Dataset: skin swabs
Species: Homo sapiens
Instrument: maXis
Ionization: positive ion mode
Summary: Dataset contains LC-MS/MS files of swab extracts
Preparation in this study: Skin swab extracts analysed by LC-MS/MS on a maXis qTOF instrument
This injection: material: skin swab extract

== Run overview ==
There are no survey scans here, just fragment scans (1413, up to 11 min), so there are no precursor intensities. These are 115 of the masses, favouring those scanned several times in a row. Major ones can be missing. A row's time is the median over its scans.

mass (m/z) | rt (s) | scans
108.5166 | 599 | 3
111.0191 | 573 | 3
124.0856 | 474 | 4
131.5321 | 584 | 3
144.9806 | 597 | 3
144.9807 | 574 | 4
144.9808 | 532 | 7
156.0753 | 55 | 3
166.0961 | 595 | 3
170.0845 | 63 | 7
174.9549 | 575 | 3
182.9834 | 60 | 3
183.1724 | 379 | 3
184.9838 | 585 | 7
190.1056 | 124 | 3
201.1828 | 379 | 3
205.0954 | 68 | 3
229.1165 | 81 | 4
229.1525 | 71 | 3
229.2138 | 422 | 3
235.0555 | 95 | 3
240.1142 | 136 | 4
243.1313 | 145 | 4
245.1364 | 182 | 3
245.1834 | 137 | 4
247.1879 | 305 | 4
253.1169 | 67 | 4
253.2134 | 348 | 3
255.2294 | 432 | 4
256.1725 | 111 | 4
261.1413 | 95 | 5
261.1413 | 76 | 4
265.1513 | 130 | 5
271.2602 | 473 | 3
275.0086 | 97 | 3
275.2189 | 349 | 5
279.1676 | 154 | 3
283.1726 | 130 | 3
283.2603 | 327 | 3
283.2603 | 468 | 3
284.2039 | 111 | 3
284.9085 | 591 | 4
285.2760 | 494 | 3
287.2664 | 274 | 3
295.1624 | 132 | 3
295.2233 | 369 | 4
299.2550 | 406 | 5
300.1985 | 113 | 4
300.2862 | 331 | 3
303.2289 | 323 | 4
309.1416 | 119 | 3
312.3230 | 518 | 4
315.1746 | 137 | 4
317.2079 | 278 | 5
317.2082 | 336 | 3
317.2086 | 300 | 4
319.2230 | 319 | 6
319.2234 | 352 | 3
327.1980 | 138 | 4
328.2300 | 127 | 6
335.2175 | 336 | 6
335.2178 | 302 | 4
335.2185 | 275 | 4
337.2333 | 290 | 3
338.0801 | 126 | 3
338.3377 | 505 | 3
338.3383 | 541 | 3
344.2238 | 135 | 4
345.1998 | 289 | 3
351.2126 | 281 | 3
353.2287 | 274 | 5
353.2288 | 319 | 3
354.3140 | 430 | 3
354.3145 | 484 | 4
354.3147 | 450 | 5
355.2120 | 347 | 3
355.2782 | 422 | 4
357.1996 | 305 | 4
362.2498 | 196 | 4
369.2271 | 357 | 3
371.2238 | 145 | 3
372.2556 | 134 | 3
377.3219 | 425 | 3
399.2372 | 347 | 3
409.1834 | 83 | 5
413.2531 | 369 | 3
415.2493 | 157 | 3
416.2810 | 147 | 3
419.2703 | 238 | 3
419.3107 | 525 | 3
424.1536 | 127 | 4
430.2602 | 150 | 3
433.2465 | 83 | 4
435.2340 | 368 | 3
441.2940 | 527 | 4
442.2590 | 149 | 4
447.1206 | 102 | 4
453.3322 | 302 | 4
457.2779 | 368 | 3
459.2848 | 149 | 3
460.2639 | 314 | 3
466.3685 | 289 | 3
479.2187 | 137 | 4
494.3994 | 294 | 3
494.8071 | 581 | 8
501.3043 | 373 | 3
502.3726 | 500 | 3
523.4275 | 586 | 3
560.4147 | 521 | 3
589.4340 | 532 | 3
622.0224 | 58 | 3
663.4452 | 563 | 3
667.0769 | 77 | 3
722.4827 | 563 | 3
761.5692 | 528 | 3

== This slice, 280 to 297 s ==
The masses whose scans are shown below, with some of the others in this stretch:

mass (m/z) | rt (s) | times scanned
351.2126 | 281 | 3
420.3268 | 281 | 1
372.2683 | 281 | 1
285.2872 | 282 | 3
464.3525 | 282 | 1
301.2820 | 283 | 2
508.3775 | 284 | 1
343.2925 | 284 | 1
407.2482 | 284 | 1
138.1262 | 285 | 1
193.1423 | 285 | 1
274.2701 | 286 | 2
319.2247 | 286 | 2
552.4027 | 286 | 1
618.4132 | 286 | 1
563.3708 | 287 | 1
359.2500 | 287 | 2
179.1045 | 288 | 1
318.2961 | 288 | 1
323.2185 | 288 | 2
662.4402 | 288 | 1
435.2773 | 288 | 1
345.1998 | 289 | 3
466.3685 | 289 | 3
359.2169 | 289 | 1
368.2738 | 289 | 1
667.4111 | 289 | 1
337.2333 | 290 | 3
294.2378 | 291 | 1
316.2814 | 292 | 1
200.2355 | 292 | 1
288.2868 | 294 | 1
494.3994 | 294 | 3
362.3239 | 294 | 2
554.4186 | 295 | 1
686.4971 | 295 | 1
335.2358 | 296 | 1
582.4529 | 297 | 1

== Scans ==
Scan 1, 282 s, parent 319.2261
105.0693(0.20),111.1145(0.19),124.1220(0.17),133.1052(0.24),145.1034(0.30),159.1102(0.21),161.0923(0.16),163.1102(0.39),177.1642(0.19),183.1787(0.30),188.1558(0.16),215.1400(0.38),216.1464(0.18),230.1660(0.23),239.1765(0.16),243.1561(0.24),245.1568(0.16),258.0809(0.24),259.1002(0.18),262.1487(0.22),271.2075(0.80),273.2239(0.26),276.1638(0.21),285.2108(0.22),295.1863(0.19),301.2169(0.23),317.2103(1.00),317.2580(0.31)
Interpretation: Ion formula C20H31O3+; adduct and structure open.

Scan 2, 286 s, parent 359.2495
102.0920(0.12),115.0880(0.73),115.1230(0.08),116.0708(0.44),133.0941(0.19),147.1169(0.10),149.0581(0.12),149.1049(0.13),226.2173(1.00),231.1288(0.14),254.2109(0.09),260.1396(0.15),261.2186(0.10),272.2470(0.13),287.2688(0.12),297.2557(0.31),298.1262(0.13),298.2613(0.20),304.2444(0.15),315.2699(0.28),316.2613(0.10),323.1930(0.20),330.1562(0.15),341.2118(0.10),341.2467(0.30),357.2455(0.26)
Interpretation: Tentative composition C18H35N2O5+. A better scan would help confirm this.
Peaks:
102.0920 C5H12NO+
115.0880 C5H11N2O+
115.1230 C6H15N2+
116.0708 C5H10NO2+
147.1169 C11H15+
149.0581 C9H9O2+
226.2173 C14H28NO+
254.2109 C15H28NO2+
261.2186 C13H29N2O3+ (loss of C5H6O2)
287.2688 C16H35N2O2+ (loss of C2O3)
297.2557 C17H33N2O2+ (loss of CH2O3)
304.2444 C16H34NO4+ (loss of C2HNO)
341.2467 C18H33N2O4+ (loss of H2O)

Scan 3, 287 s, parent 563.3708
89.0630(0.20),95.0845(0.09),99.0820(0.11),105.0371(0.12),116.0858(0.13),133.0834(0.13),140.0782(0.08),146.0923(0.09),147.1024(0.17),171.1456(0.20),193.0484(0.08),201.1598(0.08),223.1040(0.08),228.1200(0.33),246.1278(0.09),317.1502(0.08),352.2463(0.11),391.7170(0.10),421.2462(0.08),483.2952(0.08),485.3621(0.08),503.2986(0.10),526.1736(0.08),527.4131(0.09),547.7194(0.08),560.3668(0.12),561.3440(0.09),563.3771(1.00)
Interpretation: Low-mass fragments fit 99.0820 C6H11O+.

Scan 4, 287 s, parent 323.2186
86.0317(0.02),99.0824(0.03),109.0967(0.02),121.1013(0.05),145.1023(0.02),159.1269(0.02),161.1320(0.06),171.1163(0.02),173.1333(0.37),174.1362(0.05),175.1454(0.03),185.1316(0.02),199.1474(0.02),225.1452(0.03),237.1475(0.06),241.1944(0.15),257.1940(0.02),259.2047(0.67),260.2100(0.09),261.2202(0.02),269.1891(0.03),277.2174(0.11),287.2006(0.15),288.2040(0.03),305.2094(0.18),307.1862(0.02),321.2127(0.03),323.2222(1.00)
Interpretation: Likely formula C19H30O4 ([M+H]+, ion C19H31O4+).
Peaks:
121.1013 C9H13+
161.1320 C12H17+
173.1333 C13H17+
237.1475 C14H21O3+ (loss of C5H10O)
241.1944 C18H25+
259.2047 C18H27O+ (loss of CH2O2 + H2O)
277.2174 C18H29O2+ (loss of CH2O2)
287.2006 C19H27O2+ (loss of 2 H2O)
305.2094 C19H29O3+ (loss of H2O)
323.2222 C19H31O4+ (precursor)

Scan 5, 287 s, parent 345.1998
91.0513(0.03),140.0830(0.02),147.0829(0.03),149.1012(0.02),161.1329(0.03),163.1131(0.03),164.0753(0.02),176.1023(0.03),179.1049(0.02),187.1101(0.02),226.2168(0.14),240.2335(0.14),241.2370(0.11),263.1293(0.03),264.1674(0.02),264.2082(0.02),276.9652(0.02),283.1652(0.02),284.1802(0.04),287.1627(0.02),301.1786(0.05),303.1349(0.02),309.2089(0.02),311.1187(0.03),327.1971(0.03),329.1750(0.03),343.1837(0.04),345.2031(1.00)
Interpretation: Elutes with scan 4, and together they fit one molecule, C19H30O4, as [M+H]+ there and [M+Na]+ here. That would make the ion C19H30NaO4+.

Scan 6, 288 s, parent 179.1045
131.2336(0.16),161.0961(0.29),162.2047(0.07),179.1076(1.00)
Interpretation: Tentative composition C11H15O2+. Possibly formed in the source.
Peaks:
161.0961 C11H13O+ (loss of H2O)
179.1076 C11H15O2+ (precursor)

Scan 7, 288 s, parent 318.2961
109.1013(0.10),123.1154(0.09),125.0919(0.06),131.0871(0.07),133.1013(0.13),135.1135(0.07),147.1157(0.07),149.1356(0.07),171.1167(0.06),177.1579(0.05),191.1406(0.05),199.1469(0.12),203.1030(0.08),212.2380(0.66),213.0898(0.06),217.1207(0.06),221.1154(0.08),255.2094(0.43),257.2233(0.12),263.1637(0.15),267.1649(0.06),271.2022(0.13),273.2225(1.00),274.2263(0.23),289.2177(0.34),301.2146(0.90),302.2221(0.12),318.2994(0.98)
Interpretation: Tentative composition C18H40NO3+. Some main peaks are unassigned, so the spectrum may be mixed.

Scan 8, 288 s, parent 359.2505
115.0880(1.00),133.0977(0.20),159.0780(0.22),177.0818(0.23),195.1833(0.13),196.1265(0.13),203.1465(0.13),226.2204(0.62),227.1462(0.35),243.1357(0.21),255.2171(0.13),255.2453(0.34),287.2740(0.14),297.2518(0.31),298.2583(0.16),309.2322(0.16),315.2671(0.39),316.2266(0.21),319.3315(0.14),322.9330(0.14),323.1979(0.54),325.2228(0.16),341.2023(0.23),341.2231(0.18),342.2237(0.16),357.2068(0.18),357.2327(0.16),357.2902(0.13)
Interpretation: Tentative composition C18H35N2O5+. A better scan would help confirm this.
Peaks:
115.0880 C5H11N2O+
133.0977 C5H13N2O2+
159.0780 C6H11N2O3+
195.1833 C12H23N2+
243.1357 C11H19N2O4+
255.2453 C15H31N2O+
297.2518 C17H33N2O2+ (loss of CH2O3)
315.2671 C17H35N2O3+ (loss of CO2)
342.2237 C18H32NO5+ (loss of NH3)

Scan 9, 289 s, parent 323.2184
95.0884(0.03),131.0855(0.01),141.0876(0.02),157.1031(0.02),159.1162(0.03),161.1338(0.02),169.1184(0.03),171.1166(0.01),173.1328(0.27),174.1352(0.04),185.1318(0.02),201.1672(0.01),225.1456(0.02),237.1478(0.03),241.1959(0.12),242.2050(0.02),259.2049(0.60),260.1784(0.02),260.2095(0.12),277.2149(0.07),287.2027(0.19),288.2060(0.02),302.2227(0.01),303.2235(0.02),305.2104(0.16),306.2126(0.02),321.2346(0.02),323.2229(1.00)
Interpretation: Likely formula C19H30O4 ([M+H]+, ion C19H31O4+).
Peaks:
159.1162 C12H15+
173.1328 C13H17+
237.1478 C14H21O3+ (loss of C5H10O)
241.1959 C18H25+
259.2049 C18H27O+ (loss of CH2O2 + H2O)
277.2149 C18H29O2+ (loss of CH2O2)
287.2027 C19H27O2+ (loss of 2 H2O)
305.2104 C19H29O3+ (loss of H2O)
323.2229 C19H31O4+ (precursor)

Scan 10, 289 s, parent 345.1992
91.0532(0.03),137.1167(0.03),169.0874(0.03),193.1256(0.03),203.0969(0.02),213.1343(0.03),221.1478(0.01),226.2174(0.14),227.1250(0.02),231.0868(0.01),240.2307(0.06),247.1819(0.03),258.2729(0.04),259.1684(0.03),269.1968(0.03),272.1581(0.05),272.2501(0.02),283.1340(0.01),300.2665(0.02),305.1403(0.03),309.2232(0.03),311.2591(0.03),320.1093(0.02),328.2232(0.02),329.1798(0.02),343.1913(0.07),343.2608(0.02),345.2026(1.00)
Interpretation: Elutes with scan 4, and the two masses fit one molecule, C19H30O4, as [M+H]+ there and [M+Na]+ here. So this ion is probably C19H30NaO4+.

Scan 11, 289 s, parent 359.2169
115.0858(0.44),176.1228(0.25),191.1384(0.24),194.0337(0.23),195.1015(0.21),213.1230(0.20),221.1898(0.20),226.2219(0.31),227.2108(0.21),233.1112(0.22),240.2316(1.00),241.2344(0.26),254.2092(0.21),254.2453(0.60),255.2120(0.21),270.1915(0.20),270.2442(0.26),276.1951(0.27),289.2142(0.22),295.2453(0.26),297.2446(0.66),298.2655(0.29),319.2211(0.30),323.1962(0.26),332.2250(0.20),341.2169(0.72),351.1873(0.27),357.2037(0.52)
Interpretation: Mass differences fit 2 H2O to 323.1962. Low-mass fragments fit 115.0858 C5H11N2O+.

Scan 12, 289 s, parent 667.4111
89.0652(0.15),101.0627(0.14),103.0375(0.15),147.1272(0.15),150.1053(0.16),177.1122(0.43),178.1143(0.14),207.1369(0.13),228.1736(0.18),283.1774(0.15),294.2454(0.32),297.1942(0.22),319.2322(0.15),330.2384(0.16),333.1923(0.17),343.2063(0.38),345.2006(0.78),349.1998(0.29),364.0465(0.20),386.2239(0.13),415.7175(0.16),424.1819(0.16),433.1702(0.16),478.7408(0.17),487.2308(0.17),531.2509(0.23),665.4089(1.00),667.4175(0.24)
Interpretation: Elutes with scan 4, and together they fit one molecule, C19H30O4, as [M+H]+ there and [2M+Na]+ here. That would make the ion C38H60NaO8+.

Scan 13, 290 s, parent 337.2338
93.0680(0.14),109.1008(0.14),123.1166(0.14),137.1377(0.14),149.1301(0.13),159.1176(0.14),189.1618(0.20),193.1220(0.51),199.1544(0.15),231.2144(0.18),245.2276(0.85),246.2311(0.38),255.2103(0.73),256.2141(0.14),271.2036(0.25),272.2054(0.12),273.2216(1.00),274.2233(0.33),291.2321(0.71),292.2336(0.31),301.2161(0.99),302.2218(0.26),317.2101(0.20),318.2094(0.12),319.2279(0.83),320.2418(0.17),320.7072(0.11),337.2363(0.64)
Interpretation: Tentative composition C20H33O4+.
Peaks:
93.0680 C7H9+
109.1008 C8H13+
123.1166 C9H15+
159.1176 C12H15+
189.1618 C14H21+
193.1220 C12H17O2+
245.2276 C18H29+ (loss of C2H4O4)
255.2103 C19H27+
271.2036 C19H27O+
273.2216 C19H29O+ (loss of CH2O2 + H2O)
291.2321 C19H31O2+ (loss of CH2O2)
301.2161 C20H29O2+ (loss of 2 H2O)
319.2279 C20H31O3+ (loss of H2O)
337.2363 C20H33O4+ (precursor)

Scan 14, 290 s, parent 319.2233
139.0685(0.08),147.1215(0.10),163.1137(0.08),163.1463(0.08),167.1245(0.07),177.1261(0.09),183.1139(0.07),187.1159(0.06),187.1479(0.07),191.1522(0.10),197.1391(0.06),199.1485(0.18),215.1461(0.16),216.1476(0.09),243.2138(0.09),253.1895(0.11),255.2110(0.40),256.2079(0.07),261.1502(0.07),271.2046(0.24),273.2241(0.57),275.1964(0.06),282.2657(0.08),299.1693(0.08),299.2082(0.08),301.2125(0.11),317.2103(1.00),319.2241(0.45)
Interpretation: Tentative composition C20H31O3+.
Peaks:
163.1463 C12H19+
177.1261 C12H17O+
187.1479 C14H19+
199.1485 C15H19+
255.2110 C19H27+ (loss of CH2O2 + H2O)
261.1502 C16H21O3+ (loss of C4H10)
271.2046 C19H27O+ (loss of CH4O2)
273.2241 C19H29O+ (loss of CH2O2)
301.2125 C20H29O2+ (loss of H2O)
319.2241 C20H31O3+ (precursor)

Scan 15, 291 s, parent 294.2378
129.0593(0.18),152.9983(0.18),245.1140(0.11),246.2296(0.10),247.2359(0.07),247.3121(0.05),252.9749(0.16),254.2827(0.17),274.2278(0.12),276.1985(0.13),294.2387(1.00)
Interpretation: Tentative composition C16H33NNaO2+. This ion alone may not settle the call. Some main peaks are unassigned, so the spectrum may be mixed.

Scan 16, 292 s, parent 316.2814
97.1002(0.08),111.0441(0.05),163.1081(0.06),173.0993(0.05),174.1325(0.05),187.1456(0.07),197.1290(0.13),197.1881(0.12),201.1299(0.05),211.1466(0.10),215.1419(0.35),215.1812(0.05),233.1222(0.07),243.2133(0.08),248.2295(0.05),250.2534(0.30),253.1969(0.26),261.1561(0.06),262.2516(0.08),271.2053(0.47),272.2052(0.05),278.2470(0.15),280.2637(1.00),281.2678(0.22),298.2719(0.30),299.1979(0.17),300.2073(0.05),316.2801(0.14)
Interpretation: Tentative composition C18H38NO3+. A better scan would help confirm this.

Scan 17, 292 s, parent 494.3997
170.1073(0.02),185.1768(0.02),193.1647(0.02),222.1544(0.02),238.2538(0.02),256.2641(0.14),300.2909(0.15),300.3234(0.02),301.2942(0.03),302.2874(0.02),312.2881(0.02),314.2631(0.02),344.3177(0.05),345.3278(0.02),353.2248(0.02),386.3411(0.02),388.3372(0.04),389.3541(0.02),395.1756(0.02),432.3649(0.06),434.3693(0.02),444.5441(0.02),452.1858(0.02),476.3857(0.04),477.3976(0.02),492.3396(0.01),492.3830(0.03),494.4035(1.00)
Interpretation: Likely formula C26H55NO7 ([M+H]+, ion C26H56NO7+). A better scan would help confirm this.
Peaks:
238.2538 C16H32N+
256.2641 C16H34NO+
300.2909 C18H38NO2+
300.3234 C19H42NO+
344.3177 C20H42NO3+
388.3372 C22H46NO4+
432.3649 C24H50NO5+ (loss of C2H6O2)
494.4035 C26H56NO7+ (precursor)

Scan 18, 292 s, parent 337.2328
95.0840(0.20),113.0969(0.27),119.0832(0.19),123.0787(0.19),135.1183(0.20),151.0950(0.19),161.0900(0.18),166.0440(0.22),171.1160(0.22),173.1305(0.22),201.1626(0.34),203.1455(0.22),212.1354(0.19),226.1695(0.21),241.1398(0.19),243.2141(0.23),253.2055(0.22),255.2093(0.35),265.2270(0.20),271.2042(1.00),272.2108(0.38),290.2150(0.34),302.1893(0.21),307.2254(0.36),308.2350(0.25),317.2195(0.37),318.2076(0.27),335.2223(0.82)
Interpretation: Low-mass fragments fit 161.0900 C6H13N2O3+, 135.1183 C10H15+.

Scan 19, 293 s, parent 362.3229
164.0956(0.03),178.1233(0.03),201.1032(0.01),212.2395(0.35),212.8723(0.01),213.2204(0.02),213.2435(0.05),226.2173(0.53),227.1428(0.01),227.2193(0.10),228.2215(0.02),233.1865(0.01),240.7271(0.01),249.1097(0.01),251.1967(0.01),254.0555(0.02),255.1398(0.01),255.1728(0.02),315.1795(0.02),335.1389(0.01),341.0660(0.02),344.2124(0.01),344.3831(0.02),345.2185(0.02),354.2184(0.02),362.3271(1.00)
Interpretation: Tentative composition C20H44NO4+.

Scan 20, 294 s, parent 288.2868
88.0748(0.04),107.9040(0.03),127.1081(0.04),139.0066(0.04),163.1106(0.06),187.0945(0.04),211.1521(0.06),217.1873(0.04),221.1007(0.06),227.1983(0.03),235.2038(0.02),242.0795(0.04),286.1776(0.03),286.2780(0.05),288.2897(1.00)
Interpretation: Tentative composition C17H38NO2+. A better scan would help confirm this.

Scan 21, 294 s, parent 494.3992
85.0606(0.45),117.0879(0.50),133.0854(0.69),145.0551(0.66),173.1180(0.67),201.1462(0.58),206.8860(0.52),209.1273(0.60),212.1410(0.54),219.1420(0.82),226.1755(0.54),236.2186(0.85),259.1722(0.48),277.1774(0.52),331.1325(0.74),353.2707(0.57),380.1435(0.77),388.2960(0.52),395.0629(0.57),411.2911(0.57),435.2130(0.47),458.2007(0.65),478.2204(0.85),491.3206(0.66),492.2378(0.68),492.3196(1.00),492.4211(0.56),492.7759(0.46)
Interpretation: Tentative composition C26H56NO7+. A better scan would help confirm this. Some main peaks are unassigned, so the spectrum may be mixed.

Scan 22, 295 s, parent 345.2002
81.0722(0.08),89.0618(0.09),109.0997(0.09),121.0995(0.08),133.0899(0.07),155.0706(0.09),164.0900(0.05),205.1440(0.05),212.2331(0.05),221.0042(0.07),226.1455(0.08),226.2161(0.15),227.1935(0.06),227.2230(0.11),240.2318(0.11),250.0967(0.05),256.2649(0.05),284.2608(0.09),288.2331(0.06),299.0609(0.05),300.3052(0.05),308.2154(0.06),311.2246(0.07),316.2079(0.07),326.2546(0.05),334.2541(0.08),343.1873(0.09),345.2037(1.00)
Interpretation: Appears at about the same time as scan 4, and together they fit one molecule, C19H30O4, as [M+H]+ there and [M+Na]+ here. That would make the ion C19H30NaO4+.

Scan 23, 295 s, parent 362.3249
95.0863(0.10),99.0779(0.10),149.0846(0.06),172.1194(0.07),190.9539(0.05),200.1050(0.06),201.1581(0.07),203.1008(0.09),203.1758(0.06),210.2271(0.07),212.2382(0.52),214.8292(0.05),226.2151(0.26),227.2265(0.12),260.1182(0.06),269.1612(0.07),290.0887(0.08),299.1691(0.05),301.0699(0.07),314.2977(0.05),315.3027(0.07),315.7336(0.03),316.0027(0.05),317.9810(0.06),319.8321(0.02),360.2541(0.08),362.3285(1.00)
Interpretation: Tentative composition C20H44NO4+. A better scan would help confirm this.

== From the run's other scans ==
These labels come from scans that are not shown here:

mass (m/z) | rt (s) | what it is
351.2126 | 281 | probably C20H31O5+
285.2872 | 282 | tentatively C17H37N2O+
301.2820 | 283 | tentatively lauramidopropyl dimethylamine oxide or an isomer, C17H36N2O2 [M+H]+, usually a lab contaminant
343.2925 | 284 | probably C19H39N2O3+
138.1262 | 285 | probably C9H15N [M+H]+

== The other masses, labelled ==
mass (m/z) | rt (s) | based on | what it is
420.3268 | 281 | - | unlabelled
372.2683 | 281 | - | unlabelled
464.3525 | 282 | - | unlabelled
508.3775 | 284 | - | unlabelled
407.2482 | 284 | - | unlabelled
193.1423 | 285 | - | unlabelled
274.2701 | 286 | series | probably a PEG-type polymer or detergent, in a series 44.026 Da apart in neutral mass
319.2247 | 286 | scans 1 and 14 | probably C20H31O3+
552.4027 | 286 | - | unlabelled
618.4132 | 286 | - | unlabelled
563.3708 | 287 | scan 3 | unlabelled
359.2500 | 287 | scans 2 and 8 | tentatively C18H35N2O5+
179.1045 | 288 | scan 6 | tentatively C11H15O2+
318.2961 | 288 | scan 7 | tentatively C18H40NO3+ (the spectrum may be mixed), in a PEG-type series, so probably a contaminant
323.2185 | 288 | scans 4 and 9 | probably C19H30O4 [M+H]+
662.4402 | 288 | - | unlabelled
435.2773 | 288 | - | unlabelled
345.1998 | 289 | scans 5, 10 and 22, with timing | probably [M+Na]+ of the molecule that gives 323.2185 (C19H30O4)
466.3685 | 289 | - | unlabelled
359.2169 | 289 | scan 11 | unlabelled
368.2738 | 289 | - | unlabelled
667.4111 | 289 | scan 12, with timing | probably [2M+Na]+ of the molecule that gives 323.2185 (C19H30O4)
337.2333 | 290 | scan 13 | tentatively C20H33O4+
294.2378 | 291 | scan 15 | tentatively C16H33NNaO2+ (the spectrum may be mixed)
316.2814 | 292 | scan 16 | tentatively C18H38NO3+
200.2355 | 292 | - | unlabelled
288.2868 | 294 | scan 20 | tentatively C17H38NO2+
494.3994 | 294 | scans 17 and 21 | probably C26H55NO7 [M+H]+, in a PEG-type series, so probably a contaminant
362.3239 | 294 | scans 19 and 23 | tentatively C20H44NO4+, in a PEG-type series, so probably a contaminant
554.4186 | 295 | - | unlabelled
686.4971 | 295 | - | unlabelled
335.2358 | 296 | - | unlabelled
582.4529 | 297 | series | probably a PEG-type polymer or detergent, in a series 44.026 Da apart in neutral mass

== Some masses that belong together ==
- At 288 s, 3 masses probably come from one molecule, C19H30O4: 323.2185 [M+H]+, 345.1998 [M+Na]+ and 667.4111 [2M+Na]+.